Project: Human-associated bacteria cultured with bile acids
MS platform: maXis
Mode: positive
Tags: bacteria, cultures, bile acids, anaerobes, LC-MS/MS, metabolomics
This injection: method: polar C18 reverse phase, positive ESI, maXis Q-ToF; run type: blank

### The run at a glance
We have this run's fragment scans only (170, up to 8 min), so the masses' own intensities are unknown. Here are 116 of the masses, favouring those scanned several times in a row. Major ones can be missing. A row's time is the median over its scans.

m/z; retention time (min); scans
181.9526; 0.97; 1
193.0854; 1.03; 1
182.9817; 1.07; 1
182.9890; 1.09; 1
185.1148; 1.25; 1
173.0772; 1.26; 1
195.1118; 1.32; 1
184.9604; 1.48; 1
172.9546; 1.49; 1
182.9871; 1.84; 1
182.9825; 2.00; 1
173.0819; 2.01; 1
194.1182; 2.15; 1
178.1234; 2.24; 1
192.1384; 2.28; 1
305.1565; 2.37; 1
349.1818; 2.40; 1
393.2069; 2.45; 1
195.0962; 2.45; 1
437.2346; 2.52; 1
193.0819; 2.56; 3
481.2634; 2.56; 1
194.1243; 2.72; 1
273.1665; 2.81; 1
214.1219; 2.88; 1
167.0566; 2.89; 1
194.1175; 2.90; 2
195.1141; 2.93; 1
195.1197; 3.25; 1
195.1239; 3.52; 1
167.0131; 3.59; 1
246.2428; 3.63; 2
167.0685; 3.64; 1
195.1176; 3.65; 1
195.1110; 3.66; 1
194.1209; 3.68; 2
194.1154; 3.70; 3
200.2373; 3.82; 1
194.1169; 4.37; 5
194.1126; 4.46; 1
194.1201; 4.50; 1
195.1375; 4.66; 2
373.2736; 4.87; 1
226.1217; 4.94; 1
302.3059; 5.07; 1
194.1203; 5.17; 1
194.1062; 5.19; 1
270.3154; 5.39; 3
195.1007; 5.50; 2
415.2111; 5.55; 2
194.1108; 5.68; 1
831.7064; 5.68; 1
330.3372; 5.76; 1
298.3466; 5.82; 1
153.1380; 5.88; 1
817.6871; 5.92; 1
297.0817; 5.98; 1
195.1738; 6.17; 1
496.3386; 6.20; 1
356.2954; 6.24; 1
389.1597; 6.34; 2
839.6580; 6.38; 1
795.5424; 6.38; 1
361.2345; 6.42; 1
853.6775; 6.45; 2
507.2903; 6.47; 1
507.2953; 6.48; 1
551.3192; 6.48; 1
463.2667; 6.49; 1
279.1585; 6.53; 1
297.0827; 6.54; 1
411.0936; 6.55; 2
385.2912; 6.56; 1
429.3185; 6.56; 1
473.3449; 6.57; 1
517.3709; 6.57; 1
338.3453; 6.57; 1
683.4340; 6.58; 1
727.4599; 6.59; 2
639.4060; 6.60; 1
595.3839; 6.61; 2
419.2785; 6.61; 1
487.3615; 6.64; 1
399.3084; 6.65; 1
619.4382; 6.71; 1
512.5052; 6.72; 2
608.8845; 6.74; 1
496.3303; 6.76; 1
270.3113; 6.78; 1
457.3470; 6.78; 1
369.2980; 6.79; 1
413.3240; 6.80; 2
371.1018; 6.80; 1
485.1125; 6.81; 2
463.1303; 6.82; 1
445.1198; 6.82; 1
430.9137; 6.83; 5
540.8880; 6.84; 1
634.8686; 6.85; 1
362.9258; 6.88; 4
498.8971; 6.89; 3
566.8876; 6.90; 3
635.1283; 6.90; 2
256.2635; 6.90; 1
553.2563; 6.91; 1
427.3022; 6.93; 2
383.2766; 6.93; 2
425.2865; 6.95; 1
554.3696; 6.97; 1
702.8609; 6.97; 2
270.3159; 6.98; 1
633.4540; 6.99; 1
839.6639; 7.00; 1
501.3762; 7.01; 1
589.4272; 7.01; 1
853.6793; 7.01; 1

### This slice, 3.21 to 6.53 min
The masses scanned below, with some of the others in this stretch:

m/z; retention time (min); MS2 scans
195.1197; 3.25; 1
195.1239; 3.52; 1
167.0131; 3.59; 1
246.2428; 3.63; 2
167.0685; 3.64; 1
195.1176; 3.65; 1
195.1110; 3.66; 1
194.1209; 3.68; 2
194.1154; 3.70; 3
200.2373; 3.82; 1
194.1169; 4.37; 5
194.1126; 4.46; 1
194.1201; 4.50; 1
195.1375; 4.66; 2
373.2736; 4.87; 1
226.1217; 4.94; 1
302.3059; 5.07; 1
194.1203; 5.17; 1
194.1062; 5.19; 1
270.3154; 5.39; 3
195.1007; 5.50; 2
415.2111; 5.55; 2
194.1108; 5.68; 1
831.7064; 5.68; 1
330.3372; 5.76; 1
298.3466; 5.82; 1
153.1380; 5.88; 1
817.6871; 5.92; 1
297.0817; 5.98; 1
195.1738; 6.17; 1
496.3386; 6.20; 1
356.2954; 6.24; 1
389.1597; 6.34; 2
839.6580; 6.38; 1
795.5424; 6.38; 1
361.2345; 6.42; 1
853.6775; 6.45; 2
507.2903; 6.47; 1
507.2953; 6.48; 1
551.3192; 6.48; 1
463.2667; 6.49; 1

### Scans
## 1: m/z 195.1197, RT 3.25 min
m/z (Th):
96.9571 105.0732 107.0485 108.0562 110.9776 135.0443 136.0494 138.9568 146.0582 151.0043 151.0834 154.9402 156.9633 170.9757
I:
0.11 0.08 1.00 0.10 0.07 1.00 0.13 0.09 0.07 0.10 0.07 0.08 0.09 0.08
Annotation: Ion formula C11H16NO2+; adduct and structure open. The selected precursor is its M+1 isotope peak. Estimated probability 0.92.

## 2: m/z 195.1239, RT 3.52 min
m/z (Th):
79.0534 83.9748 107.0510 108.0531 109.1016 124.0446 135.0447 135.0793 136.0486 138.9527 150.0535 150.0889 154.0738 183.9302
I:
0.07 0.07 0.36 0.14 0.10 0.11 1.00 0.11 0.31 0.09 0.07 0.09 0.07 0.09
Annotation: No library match. Formula: undetermined.

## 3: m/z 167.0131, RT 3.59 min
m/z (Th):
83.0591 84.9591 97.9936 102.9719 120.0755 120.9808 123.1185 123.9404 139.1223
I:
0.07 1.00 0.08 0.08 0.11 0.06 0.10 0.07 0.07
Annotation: Likely inorganic or metal-containing ion. Estimated probability 0.80.

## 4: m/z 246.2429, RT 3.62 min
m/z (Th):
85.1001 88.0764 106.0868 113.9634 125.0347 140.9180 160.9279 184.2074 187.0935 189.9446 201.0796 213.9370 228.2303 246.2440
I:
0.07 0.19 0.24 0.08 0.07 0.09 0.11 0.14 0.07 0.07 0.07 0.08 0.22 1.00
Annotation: Ion formula C14H32NO2+; adduct and structure open.

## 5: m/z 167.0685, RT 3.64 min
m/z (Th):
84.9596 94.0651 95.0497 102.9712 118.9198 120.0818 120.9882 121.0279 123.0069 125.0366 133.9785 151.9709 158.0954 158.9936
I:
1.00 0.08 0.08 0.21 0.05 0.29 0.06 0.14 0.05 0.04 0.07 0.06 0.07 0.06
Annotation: Likely inorganic or metal-containing ion. A better scan would help confirm this. Estimated probability 0.75.

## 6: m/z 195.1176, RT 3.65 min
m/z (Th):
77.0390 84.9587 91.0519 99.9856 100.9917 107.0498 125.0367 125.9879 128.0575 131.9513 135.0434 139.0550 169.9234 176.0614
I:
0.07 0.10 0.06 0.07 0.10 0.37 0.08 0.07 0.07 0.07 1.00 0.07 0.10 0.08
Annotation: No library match. Formula: undetermined. By mass alone: 77.0390 C6H5+.

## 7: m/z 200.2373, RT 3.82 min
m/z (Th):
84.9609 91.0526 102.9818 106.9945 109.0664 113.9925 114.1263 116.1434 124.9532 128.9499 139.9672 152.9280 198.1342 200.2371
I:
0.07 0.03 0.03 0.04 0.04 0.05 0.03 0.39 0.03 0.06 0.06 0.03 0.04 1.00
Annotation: Tentative composition C13H30N+. Estimated probability 0.88.

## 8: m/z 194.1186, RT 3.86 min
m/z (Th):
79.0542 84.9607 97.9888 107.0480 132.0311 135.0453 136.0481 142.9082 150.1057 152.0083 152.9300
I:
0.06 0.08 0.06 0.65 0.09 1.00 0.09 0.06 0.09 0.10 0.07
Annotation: Ion formula C11H16NO2+; adduct and structure open. A better scan would help confirm this.

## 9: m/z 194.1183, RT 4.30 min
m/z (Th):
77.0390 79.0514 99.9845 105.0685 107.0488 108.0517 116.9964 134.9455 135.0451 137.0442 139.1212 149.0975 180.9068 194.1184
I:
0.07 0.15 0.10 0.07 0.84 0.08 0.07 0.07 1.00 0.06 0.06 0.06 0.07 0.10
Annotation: Ion formula C11H16NO2+; adduct and structure open. A better scan would help confirm this.

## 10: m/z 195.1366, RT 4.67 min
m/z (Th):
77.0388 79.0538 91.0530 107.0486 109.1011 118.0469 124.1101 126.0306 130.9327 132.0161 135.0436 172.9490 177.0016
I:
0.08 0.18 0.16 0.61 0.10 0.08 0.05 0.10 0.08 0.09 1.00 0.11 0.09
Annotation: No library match. Formula: undetermined. By mass alone: 109.1011 C8H13+, 79.0538 C6H7+, 77.0388 C6H5+.

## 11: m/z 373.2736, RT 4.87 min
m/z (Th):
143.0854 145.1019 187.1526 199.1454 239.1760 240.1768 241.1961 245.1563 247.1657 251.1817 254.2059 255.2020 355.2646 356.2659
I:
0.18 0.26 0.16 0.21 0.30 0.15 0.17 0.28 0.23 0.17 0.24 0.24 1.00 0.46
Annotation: Ion formula C24H37O3+; adduct and structure open. Much of the strong signal is not assigned to this ion.

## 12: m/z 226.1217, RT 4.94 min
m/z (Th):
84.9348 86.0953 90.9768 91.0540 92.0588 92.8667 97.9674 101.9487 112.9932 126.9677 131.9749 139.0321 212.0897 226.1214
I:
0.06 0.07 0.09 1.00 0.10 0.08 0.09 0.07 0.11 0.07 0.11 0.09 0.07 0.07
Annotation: Ion formula C15H16NO+; adduct and structure open. A better scan would help confirm this. Estimated probability 0.98.

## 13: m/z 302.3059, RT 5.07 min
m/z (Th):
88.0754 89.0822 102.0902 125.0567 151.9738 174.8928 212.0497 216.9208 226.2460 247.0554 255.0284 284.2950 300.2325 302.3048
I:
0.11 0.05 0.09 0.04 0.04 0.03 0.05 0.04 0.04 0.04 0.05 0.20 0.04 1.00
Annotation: Ion formula C18H40NO2+; adduct and structure open.

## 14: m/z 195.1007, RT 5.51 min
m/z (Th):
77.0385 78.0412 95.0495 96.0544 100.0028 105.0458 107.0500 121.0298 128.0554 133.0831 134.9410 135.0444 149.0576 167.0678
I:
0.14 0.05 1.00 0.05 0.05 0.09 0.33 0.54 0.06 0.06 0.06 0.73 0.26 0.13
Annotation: Likely formula C11H14O3 ([M+H]+, ion C11H15O3+). A better scan would help confirm this. Estimated probability 0.74.

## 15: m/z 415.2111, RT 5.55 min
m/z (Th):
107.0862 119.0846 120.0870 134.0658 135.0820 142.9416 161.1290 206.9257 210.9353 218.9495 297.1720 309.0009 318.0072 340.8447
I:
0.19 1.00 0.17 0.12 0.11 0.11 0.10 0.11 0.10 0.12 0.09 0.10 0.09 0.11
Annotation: Tentative composition C24H31O6+. Estimated probability 0.81.

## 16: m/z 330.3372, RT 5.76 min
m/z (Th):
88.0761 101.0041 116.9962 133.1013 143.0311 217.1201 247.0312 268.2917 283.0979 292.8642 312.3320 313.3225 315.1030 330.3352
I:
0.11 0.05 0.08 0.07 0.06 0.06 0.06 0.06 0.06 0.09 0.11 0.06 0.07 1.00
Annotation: Tentative composition C20H44NO2+.

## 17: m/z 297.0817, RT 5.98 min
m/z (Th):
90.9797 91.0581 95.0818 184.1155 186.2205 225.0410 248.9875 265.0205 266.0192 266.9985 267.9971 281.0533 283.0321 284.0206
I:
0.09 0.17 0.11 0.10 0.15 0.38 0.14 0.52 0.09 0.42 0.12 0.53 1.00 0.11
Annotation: Likely siloxane background ion. Estimated probability 0.95.

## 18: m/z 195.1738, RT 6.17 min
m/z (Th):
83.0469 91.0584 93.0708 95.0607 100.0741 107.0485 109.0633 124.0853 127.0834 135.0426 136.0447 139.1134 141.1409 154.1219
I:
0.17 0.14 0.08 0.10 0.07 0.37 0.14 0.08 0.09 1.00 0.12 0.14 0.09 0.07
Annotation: Tentative composition C13H23O+. A better scan would help confirm this. Much of the strong signal is not assigned to this ion.

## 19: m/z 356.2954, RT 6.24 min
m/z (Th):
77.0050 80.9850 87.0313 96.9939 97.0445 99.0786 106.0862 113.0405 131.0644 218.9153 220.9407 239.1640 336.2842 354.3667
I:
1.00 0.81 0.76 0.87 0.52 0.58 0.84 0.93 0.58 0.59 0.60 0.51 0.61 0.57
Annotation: Tentative composition C24H38NO+. A better scan would help confirm this. Much of the strong signal is not assigned to this ion.

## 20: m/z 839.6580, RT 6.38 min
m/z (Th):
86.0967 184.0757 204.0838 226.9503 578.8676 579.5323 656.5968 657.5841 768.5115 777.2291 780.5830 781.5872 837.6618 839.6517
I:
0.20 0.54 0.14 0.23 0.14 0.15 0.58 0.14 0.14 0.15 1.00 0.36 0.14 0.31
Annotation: Tentative composition C48H92N2O7P+. A better scan would help confirm this.

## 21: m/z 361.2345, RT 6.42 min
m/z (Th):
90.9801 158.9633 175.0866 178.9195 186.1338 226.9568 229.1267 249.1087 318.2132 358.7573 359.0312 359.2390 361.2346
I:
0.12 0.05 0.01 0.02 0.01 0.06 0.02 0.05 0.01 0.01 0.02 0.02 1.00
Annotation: Tentative composition C20H34NaO4+. A better scan would help confirm this.

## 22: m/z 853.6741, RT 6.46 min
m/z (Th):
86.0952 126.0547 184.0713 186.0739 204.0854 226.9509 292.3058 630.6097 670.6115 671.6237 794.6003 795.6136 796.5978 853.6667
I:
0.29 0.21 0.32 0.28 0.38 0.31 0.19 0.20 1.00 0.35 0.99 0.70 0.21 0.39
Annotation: Likely formula C47H95N2O7P ([M+Na]+, ion C47H95N2NaO7P+). Estimated probability 0.74.

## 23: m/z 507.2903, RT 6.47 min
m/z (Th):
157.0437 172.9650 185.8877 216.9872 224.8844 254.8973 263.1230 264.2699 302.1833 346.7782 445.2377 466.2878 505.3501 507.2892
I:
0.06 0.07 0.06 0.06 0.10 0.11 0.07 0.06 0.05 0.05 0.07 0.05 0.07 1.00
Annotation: Tentative composition C26H44NaO8+. A better scan would help confirm this.

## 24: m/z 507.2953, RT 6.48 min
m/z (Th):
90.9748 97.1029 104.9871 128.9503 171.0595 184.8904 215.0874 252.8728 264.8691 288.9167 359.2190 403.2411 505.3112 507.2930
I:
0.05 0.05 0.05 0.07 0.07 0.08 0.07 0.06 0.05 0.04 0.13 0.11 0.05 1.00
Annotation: Tentative composition C26H44NaO8+. A better scan would help confirm this.

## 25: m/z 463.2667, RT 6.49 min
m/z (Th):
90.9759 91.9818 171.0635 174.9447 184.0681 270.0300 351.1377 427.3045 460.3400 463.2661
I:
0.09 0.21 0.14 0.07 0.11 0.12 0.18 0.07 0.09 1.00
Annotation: Tentative composition C24H40NaO7+. A better scan would help confirm this.

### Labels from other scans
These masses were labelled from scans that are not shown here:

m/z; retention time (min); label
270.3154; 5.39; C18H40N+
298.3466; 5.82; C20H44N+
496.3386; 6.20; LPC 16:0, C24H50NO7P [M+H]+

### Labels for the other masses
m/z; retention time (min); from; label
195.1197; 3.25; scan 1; perhaps an isotope peak of C11H16NO2+
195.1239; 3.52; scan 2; unknown
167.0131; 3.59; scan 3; probably an inorganic or metal-containing ion
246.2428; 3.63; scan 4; probably C14H32NO2+
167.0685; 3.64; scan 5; probably an inorganic or metal-containing ion
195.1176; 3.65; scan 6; unknown
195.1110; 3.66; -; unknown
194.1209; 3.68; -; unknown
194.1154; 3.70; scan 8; probably C11H16NO2+
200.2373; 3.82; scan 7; tentatively C13H30N+
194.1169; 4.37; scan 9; probably C11H16NO2+
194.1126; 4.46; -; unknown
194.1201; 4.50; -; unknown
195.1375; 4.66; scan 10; unknown
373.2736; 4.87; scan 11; probably C24H37O3+ (the spectrum may be mixed)
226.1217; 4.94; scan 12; probably C15H16NO+
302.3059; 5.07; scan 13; probably C18H40NO2+
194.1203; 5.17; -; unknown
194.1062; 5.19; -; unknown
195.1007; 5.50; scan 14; probably C11H14O3 [M+H]+
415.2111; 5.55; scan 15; tentatively C24H31O6+
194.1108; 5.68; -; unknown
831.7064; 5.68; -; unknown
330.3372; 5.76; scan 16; tentatively C20H44NO2+
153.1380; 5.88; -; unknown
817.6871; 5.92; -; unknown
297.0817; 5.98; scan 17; probably a siloxane background ion
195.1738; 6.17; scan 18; tentatively C13H23O+ (the spectrum may be mixed)
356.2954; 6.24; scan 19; tentatively C24H38NO+ (the spectrum may be mixed)
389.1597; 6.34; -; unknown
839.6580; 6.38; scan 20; tentatively C48H92N2O7P+
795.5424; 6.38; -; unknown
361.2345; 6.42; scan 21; tentatively C20H34NaO4+
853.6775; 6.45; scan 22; probably C47H95N2O7P [M+Na]+
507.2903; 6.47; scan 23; tentatively C26H44NaO8+
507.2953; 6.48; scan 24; tentatively C26H44NaO8+
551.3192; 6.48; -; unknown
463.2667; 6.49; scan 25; tentatively C24H40NaO7+